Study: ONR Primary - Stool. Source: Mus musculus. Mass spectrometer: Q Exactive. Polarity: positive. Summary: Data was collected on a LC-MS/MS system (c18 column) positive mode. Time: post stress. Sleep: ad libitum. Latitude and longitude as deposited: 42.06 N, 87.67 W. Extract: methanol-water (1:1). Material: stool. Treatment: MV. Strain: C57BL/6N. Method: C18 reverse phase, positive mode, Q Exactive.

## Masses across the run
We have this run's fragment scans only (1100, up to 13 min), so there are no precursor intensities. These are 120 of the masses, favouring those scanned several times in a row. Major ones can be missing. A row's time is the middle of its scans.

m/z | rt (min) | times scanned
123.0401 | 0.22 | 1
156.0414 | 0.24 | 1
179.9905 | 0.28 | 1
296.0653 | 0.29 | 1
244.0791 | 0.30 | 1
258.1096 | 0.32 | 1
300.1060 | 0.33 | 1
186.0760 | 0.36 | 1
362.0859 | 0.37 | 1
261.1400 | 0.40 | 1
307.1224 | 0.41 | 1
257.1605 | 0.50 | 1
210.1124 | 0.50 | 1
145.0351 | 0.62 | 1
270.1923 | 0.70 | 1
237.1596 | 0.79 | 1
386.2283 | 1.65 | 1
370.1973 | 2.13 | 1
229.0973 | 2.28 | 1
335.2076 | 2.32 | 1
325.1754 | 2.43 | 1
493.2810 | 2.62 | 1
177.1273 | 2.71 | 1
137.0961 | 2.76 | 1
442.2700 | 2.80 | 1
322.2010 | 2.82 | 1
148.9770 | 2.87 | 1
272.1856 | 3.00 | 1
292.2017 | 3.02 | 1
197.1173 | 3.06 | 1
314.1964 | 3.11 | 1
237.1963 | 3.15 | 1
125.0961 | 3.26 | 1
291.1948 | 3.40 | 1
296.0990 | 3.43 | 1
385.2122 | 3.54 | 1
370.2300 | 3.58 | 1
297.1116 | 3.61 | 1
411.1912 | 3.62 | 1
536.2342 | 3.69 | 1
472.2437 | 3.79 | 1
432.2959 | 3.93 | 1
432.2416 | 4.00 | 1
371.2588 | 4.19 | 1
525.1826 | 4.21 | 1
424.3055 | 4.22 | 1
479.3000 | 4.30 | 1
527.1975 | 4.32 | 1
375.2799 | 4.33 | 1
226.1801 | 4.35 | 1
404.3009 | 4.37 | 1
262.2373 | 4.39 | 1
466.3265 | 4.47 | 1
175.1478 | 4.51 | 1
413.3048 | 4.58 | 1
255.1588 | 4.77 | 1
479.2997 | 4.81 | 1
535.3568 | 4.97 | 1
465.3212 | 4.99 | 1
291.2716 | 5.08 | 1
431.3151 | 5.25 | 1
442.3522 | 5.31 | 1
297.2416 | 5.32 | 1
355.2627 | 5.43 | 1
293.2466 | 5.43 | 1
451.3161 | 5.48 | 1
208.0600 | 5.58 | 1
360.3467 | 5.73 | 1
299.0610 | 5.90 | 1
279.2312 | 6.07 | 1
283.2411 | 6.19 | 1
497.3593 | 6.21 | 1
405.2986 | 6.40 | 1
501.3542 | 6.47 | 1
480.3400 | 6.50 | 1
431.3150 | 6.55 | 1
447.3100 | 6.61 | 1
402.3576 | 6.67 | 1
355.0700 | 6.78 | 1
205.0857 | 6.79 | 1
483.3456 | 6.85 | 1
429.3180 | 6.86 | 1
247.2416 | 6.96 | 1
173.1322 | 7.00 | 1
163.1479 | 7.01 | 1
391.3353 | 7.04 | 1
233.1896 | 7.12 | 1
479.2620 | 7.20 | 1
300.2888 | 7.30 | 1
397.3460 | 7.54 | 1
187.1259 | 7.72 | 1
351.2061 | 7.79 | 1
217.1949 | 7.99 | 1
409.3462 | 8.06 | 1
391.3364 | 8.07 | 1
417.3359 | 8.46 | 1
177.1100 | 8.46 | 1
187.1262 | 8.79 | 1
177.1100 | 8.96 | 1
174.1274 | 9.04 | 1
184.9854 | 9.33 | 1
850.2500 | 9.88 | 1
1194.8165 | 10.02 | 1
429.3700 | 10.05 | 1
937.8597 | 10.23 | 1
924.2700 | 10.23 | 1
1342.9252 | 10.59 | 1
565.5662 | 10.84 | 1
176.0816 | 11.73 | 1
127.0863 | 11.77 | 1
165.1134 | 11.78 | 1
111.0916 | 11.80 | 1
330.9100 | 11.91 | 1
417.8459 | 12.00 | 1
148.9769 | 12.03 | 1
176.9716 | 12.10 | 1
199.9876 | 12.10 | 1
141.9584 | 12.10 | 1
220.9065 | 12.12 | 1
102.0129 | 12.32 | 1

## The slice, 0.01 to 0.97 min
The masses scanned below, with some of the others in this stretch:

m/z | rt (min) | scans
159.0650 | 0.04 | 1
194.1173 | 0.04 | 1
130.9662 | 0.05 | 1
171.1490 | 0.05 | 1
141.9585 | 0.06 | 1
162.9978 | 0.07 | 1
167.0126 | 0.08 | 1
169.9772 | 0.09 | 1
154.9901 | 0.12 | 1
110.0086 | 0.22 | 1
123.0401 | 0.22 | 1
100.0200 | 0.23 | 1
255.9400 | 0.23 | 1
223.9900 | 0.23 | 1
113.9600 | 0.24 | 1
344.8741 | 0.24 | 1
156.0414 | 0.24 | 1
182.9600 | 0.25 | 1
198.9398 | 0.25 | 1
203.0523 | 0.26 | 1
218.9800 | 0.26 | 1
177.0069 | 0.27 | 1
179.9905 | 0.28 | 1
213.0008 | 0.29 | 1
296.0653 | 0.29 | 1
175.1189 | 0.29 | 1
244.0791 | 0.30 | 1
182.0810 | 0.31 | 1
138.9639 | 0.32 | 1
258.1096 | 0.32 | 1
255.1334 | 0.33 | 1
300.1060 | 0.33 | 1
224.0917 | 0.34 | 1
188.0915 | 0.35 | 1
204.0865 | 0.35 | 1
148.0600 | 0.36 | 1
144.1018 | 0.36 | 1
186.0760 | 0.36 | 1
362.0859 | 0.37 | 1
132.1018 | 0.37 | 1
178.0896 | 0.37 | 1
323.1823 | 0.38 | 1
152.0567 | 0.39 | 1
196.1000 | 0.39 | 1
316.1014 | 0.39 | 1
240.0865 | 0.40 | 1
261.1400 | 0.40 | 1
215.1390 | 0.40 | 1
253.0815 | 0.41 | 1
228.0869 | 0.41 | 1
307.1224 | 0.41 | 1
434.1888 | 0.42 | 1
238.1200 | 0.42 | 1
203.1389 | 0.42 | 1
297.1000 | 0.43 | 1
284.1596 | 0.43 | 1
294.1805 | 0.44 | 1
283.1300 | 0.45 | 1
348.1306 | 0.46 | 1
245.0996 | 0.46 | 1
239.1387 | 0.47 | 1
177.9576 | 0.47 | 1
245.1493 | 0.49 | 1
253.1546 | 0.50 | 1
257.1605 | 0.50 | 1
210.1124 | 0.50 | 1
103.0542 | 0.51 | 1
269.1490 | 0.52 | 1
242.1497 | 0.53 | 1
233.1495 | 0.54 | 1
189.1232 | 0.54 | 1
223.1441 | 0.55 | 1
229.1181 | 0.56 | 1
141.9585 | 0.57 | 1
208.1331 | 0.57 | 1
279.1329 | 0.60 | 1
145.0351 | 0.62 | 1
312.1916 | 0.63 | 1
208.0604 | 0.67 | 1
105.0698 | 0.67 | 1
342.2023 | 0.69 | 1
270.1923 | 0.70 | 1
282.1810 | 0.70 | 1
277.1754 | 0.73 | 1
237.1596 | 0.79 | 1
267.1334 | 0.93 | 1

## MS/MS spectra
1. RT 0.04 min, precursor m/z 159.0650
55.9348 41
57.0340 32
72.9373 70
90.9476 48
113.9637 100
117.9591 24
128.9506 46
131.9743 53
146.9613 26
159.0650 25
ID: Likely inorganic or metal-containing ion. This scan alone may not settle the call. Estimated probability 0.78.

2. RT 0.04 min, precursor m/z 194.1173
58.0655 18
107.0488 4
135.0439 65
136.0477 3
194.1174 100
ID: Tentatively (4-carboxyphenyl)methyl-trimethylazanium, C[N+](C)(C)Cc1ccc(C(=O)O)cc1 or a related isomer (C11H16NO2, [M]+). Estimated probability 0.52.
Peak assignments: m/z 58.0655 C3H8N+; m/z 107.0488 C7H7O+ (loss of C4H9NO); m/z 135.0439 C8H7O2+ (loss of C3H9N); m/z 194.1174 precursor
Possible structures for C11H16NO2 [M]+ (probability): (4-carboxyphenyl)methyl-trimethylazanium, C[N+](C)(C)Cc1ccc(C(=O)O)cc1 35%; (3-carboxyphenyl)methyl-trimethylazanium, C[N+](C)(C)Cc1cccc(C(=O)O)c1 6%; something else 59%

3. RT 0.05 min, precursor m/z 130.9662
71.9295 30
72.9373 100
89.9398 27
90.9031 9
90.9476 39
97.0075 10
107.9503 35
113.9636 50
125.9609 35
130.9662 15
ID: Likely inorganic or metal-containing ion. Estimated probability 0.80.

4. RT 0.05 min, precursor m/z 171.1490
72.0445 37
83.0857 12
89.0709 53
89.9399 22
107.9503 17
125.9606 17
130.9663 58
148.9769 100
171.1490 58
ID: Best ion formula, uncertain: C9H19N2O+. Some main peaks are unassigned, so the spectrum may be mixed.

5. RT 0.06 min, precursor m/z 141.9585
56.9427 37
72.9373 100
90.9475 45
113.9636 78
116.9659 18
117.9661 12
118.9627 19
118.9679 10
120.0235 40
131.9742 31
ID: Likely inorganic or metal-containing ion. Estimated probability 0.80.

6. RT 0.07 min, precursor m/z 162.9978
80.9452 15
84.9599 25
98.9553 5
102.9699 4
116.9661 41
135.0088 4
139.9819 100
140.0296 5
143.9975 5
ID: Likely inorganic or metal-containing ion. This scan alone may not settle the call. Estimated probability 0.78.

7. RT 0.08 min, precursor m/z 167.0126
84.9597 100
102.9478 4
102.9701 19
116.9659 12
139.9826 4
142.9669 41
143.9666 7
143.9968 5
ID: Likely inorganic or metal-containing ion. Estimated probability 0.80.

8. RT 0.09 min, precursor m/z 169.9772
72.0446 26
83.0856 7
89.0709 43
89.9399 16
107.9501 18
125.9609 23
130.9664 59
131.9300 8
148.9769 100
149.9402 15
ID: Likely inorganic or metal-containing ion. Estimated probability 0.80.

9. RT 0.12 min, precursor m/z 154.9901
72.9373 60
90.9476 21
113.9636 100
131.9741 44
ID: Likely inorganic or metal-containing ion. Estimated probability 0.80.

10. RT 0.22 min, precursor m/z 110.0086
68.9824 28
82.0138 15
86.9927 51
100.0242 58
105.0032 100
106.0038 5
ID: Likely magnesium adduct ion: MgC3H4NO2+. Estimated probability 0.96.

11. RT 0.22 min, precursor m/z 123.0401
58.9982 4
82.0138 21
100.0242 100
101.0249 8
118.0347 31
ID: Likely magnesium adduct ion: MgC4H7N2O+. Estimated probability 0.89.

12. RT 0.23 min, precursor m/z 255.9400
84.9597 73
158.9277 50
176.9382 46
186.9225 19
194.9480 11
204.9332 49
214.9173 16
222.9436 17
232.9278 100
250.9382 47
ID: Likely inorganic or metal-containing ion. Estimated probability 0.80.

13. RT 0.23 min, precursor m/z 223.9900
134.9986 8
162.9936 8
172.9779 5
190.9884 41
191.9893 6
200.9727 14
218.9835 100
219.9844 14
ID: Likely metal adduct ion. Estimated probability 0.58.

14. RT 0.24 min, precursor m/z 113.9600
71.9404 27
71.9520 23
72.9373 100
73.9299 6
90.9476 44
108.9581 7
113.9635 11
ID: Likely inorganic or metal-containing ion. Estimated probability 0.80.

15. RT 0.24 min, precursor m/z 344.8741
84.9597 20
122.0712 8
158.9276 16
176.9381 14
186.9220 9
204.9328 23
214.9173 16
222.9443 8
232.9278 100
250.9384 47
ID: Likely inorganic or metal-containing ion. Estimated probability 0.80.

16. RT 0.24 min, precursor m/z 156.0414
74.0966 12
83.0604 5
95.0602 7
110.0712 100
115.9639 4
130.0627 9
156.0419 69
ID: Likely inorganic or metal-containing ion. This scan alone may not settle the call. Estimated probability 0.76.

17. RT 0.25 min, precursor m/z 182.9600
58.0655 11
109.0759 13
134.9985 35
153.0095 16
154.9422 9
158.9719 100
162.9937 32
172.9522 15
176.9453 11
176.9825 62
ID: Unknown.

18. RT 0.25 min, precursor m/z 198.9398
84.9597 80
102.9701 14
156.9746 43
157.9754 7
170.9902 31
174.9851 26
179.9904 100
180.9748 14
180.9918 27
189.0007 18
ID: Likely inorganic or metal-containing ion. Estimated probability 0.80.

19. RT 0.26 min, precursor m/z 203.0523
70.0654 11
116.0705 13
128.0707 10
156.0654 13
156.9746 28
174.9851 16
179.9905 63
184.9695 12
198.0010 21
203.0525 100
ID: Unknown.

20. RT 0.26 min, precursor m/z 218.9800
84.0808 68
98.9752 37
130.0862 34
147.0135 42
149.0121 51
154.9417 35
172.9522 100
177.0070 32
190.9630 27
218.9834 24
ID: Likely inorganic or metal-containing ion. This scan alone may not settle the call. Estimated probability 0.78.

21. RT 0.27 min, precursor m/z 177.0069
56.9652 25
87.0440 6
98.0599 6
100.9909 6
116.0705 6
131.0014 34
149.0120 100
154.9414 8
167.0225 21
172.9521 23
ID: Likely calcium adduct ion: CaC4H9O5+. Estimated probability 0.83.

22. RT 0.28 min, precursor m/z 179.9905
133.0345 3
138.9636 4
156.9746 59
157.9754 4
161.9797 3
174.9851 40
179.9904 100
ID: Likely inorganic or metal-containing ion. Estimated probability 0.80.

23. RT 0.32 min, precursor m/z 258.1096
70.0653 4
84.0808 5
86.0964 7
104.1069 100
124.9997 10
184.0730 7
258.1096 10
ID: Level 2: Glycero-3-phosphocholine | C8H21NO6P | [M]+ | O(CC(O)CO)P(=O)(O)OCC[N+](C)(C)C.
Peak assignments: m/z 86.0964 C5H12N+; m/z 104.1069 C5H14NO+; m/z 124.9997 C2H6O4P+; m/z 184.0730 C5H15NO4P+ (loss of C3H6O2); m/z 258.1096 precursor

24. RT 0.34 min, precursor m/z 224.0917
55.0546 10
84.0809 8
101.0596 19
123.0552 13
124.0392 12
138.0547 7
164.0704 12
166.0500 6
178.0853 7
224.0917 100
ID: Ion formula C11H14NO4+; adduct and structure open. Estimated probability 0.97.
Peak assignments: m/z 55.0546 C4H7+; m/z 84.0809 C5H10N+; m/z 101.0596 C5H9O2+; m/z 124.0392 C6H6NO2+; m/z 138.0547 C7H8NO2+ (loss of C4H6O2); m/z 164.0704 C9H10NO2+ (loss of C2H4O2); m/z 166.0500 C8H8NO3+ (loss of C3H6O); m/z 178.0853 C10H12NO2+ (loss of CH2O2); m/z 224.0917 precursor

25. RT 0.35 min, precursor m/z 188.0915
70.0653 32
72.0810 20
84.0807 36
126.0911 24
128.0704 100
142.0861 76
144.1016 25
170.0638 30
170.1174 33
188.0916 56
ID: C8H14NO4+; most likely C8H13NO4 as [M+H]+. No structure assigned. Estimated probability 0.88.
Peak assignments: m/z 70.0653 C4H8N+; m/z 72.0810 C4H10N+; m/z 84.0807 C5H10N+; m/z 126.0911 C7H12NO+ (loss of CH2O3); m/z 128.0704 C6H10NO2+ (loss of C2H4O2); m/z 142.0861 C7H12NO2+ (loss of CH2O2); m/z 144.1016 C7H14NO2+ (loss of CO2); m/z 188.0916 precursor

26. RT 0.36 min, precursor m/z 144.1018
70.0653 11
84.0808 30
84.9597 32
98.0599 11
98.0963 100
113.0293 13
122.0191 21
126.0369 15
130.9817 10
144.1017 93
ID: Ion formula C7H14NO2+; adduct and structure open. Estimated probability 1.00.
Peak assignments: m/z 70.0653 C4H8N+ (loss of C3H6O2); m/z 84.0808 C5H10N+ (loss of C2H4O2); m/z 98.0599 C5H8NO+ (loss of C2H6O); m/z 98.0963 C6H12N+ (loss of CH2O2); m/z 144.1017 precursor

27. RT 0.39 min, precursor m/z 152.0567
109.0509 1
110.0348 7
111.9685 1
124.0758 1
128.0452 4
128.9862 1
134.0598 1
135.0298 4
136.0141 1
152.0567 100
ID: Ion formula C5H6N5O+; adduct and structure open. Estimated probability 1.00. Likely class: Imidazopyrimidines.
Peak assignments: m/z 109.0509 C4H5N4+ (loss of HNCO); m/z 110.0348 C4H4N3O+ (loss of CH2N2); m/z 135.0298 C5H3N4O+ (loss of NH3); m/z 152.0567 precursor

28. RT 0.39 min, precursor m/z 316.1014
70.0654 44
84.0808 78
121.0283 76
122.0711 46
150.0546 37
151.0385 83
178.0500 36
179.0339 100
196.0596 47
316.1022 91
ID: Best ion formula, uncertain: C13H18NO8+. Estimated probability 0.76.
Peak assignments: m/z 70.0654 C4H8N+; m/z 84.0808 C5H10N+; m/z 121.0283 C7H5O2+; m/z 150.0546 C8H8NO2+; m/z 151.0385 C8H7O3+; m/z 178.0500 C9H8NO3+; m/z 179.0339 C9H7O4+; m/z 196.0596 C9H10NO4+; m/z 316.1022 precursor
Possible structures for C13H19NO9 [M+H-H2O]+ (probability): 5-N-Acetyl-9-O-acetyl-2-deoxy-2,3-didehydro-neuraminic acid, CC(=O)NC1C(O)C=C(C(=O)O)OC1C(O)C(O)COC(C)=O 12%; something else 88%

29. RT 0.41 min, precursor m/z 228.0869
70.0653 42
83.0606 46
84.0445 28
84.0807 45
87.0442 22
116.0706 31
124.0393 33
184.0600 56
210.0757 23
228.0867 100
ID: C10H14NO5+; most likely C10H13NO5 as [M+H]+. No structure assigned. Estimated probability 0.74.
Peak assignments: m/z 70.0653 C4H8N+; m/z 84.0445 C4H6NO+; m/z 84.0807 C5H10N+; m/z 87.0442 C4H7O2+; m/z 116.0706 C5H10NO2+; m/z 124.0393 C6H6NO2+; m/z 184.0600 C8H10NO4+ (loss of C2H4O); m/z 210.0757 C10H12NO4+ (loss of H2O); m/z 228.0867 precursor

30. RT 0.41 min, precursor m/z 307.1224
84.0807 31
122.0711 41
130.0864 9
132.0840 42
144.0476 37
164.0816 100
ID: C14H19N4O2S+; most likely C14H19N4O2S as [M]+. No structure assigned. Estimated probability 0.98.
Peak assignments: m/z 84.0807 C5H10N+; m/z 122.0711 C6H8N3+; m/z 130.0864 C6H12NO2+; m/z 132.0840 C6H14NS+; m/z 144.0476 C6H10NOS+; m/z 164.0816 C8H10N3O+
Possible structures for C14H19N4O2S [M]+ (probability): CC(=O)OCCc1sc[n+](Cc2cnc(C)nc2N)c1C 23%; CC(=O)Nc1nc(C)ncc1C[n+]1csc(CCO)c1C (in silico) 13%; CC(=O)Nc1ccc(C[n+]2csc(CCO)c2C)c(N)n1 4%; something else 60%

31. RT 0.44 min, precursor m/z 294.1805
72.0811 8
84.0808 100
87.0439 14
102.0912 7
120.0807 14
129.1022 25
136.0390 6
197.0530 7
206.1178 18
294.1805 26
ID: Ion formula C15H24N3O3+; adduct and structure open. Estimated probability 0.99.
Peak assignments: m/z 72.0811 C4H10N+; m/z 84.0808 C5H10N+; m/z 87.0439 C4H7O2+; m/z 102.0912 C5H12NO+; m/z 120.0807 C8H10N+; m/z 129.1022 C6H13N2O+; m/z 136.0390 C7H6NO2+; m/z 206.1178 C12H16NO2+ (loss of C3H8N2O); m/z 294.1805 precursor

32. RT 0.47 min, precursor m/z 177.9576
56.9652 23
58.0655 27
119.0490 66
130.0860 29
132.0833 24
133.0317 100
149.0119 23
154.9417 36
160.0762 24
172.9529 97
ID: Unassigned.

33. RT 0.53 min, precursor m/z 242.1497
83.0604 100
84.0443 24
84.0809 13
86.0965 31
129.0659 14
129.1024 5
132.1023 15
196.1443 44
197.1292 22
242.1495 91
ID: Ion formula C11H20N3O3+; adduct and structure open. Estimated probability 0.99.
Peak assignments: m/z 83.0604 C4H7N2+; m/z 84.0443 C4H6NO+; m/z 84.0809 C5H10N+; m/z 86.0965 C5H12N+; m/z 129.0659 C5H9N2O2+; m/z 129.1024 C6H13N2O+; m/z 132.1023 C6H14NO2+; m/z 196.1443 C10H18N3O+ (loss of CH2O2); m/z 197.1292 C10H17N2O2+ (loss of CH3NO); m/z 242.1495 precursor
Possible structures (probability): Gln-Leu, CC(C)CC(NC(=O)C(N)CCC(N)=O)C(=O)O as [M+H-H2O]+ 8%; CC(C)CC1NC(=O)C(CCC(N)=O)NC1=O as [M+H]+ 6%; Gln-Ile, CCC(C)C(NC(=O)C(N)CCC(N)=O)C(=O)O as [M+H-H2O]+ 3%; something else 83%

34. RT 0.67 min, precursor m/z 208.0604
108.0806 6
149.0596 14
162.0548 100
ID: C10H10NO4+; most likely C10H9NO4 as [M+H]+. No structure assigned. Estimated probability 0.87.
Peak assignments: m/z 108.0806 C7H10N+ (loss of C3O4); m/z 149.0596 C9H9O2+ (loss of CHNO2); m/z 162.0548 C9H8NO2+ (loss of CH2O2)

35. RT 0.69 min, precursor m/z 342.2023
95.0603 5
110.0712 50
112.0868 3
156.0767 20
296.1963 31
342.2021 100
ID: C16H28N3O5+; most likely C16H27N3O5 as [M+H]+. No structure assigned. Estimated probability 0.87.
Peak assignments: m/z 95.0603 C5H7N2+; m/z 110.0712 C5H8N3+; m/z 112.0868 C5H10N3+; m/z 156.0767 C6H10N3O2+; m/z 296.1963 C15H26N3O3+ (loss of CH2O2); m/z 342.2021 precursor
Possible structures for C16H27N3O5 [M+H]+ (probability): O=C(CC(O)CCCCCCCO)NC(Cc1cnc[nH]1)C(=O)O (in silico) 16%; something else 84%

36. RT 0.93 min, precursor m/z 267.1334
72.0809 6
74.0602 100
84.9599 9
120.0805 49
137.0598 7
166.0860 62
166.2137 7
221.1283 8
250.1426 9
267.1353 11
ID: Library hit: H-Thr-Phe-OH; C13H18N2O4; [M+H]+; CC(O)C(N)C(=O)NC(Cc1ccccc1)C(=O)O.
Peak assignments: m/z 72.0809 C4H10N+; m/z 74.0602 C3H8NO+; m/z 120.0805 C8H10N+ phenylalanine immonium; m/z 137.0598 C8H9O2+; m/z 166.0860 C9H12NO2+; m/z 221.1283 C12H17N2O2+ (loss of CH2O2); m/z 267.1353 precursor

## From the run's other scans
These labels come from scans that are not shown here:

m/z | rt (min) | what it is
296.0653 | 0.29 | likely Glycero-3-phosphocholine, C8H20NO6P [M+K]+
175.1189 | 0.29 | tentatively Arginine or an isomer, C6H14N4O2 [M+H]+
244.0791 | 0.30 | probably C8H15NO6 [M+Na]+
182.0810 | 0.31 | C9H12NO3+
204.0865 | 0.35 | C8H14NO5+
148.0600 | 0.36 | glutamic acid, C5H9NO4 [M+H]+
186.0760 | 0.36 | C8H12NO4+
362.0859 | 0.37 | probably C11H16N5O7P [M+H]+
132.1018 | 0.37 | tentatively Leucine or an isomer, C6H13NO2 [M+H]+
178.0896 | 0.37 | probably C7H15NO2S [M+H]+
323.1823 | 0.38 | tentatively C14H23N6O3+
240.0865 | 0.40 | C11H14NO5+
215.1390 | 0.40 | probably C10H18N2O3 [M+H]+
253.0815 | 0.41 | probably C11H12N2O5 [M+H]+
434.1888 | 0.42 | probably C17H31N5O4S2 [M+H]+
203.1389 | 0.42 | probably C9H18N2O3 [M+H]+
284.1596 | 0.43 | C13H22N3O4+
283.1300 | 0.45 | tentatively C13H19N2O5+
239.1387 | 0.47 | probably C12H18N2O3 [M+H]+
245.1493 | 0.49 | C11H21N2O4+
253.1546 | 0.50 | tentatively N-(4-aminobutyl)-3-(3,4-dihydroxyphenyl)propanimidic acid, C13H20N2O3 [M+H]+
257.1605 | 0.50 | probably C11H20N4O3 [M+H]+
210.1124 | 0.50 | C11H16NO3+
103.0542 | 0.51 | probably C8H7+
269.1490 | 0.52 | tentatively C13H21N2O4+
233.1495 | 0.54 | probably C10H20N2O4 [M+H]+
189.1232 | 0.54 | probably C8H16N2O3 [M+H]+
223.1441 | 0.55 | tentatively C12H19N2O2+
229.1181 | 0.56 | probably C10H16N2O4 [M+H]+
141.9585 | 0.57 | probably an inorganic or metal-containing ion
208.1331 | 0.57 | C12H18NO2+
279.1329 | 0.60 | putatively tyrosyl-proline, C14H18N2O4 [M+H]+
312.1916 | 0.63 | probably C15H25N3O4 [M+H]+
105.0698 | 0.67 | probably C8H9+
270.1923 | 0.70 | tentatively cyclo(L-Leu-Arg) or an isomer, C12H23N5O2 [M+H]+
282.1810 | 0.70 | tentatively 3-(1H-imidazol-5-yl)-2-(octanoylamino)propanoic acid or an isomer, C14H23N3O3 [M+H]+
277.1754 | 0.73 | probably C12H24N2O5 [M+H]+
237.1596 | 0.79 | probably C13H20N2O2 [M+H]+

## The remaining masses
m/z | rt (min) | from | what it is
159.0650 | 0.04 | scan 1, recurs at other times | probably an inorganic or metal-containing ion (perhaps background, or a peak's tail)
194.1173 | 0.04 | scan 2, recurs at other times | tentatively (4-carboxyphenyl)methyl-trimethylazanium or an isomer, C11H16NO2 [M]+, usually a lab contaminant (perhaps background, or a peak's tail)
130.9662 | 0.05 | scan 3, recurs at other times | probably an inorganic or metal-containing ion (perhaps background, or a peak's tail)
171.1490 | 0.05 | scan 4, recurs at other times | tentatively C9H19N2O+ (the spectrum may be mixed) (perhaps background, or a peak's tail)
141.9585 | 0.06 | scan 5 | probably an inorganic or metal-containing ion
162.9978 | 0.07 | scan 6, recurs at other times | probably an inorganic or metal-containing ion (perhaps background, or a peak's tail)
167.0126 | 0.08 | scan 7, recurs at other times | probably an inorganic or metal-containing ion (perhaps background, or a peak's tail)
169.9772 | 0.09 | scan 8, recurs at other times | probably an inorganic or metal-containing ion (perhaps background, or a peak's tail)
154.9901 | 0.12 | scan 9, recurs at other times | probably an inorganic or metal-containing ion (perhaps background, or a peak's tail)
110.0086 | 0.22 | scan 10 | probably a magnesium adduct ion
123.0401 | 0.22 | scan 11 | probably a magnesium adduct ion
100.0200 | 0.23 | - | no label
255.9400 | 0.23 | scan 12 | probably an inorganic or metal-containing ion
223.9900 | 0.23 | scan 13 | probably a metal adduct ion
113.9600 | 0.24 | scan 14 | probably an inorganic or metal-containing ion
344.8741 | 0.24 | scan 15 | probably an inorganic or metal-containing ion
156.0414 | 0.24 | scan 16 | probably an inorganic or metal-containing ion
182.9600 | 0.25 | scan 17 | no label
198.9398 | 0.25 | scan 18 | probably an inorganic or metal-containing ion
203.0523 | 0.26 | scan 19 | no label
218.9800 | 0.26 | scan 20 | probably an inorganic or metal-containing ion
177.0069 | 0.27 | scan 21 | probably a calcium adduct ion
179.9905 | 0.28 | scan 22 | probably an inorganic or metal-containing ion
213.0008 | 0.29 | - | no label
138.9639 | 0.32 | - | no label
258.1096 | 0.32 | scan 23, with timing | putatively Glycero-3-phosphocholine, C8H21NO6P [M]+, though it may just be [M+H]+ of the molecule that gives 296.0653 (likely Glycero-3-phosphocholine)
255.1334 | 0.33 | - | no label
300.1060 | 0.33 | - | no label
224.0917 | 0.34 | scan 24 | C11H14NO4+
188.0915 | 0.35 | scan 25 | probably C8H13NO4 [M+H]+
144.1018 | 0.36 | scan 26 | C7H14NO2+
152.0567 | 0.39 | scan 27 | C5H6N5O+
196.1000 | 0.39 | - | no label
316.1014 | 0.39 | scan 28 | tentatively C13H18NO8+
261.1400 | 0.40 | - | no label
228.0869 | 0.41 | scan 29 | probably C10H13NO5 [M+H]+
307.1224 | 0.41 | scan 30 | probably C14H19N4O2S [M]+
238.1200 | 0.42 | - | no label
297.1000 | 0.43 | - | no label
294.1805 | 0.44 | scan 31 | C15H24N3O3+
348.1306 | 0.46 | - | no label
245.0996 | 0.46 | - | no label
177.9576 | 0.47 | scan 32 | no label
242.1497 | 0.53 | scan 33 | C11H20N3O3+
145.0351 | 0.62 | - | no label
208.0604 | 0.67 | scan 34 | probably C10H9NO4 [M+H]+
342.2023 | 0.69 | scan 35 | probably C16H27N3O5 [M+H]+
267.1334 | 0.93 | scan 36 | putatively H-Thr-Phe-OH, C13H18N2O4 [M+H]+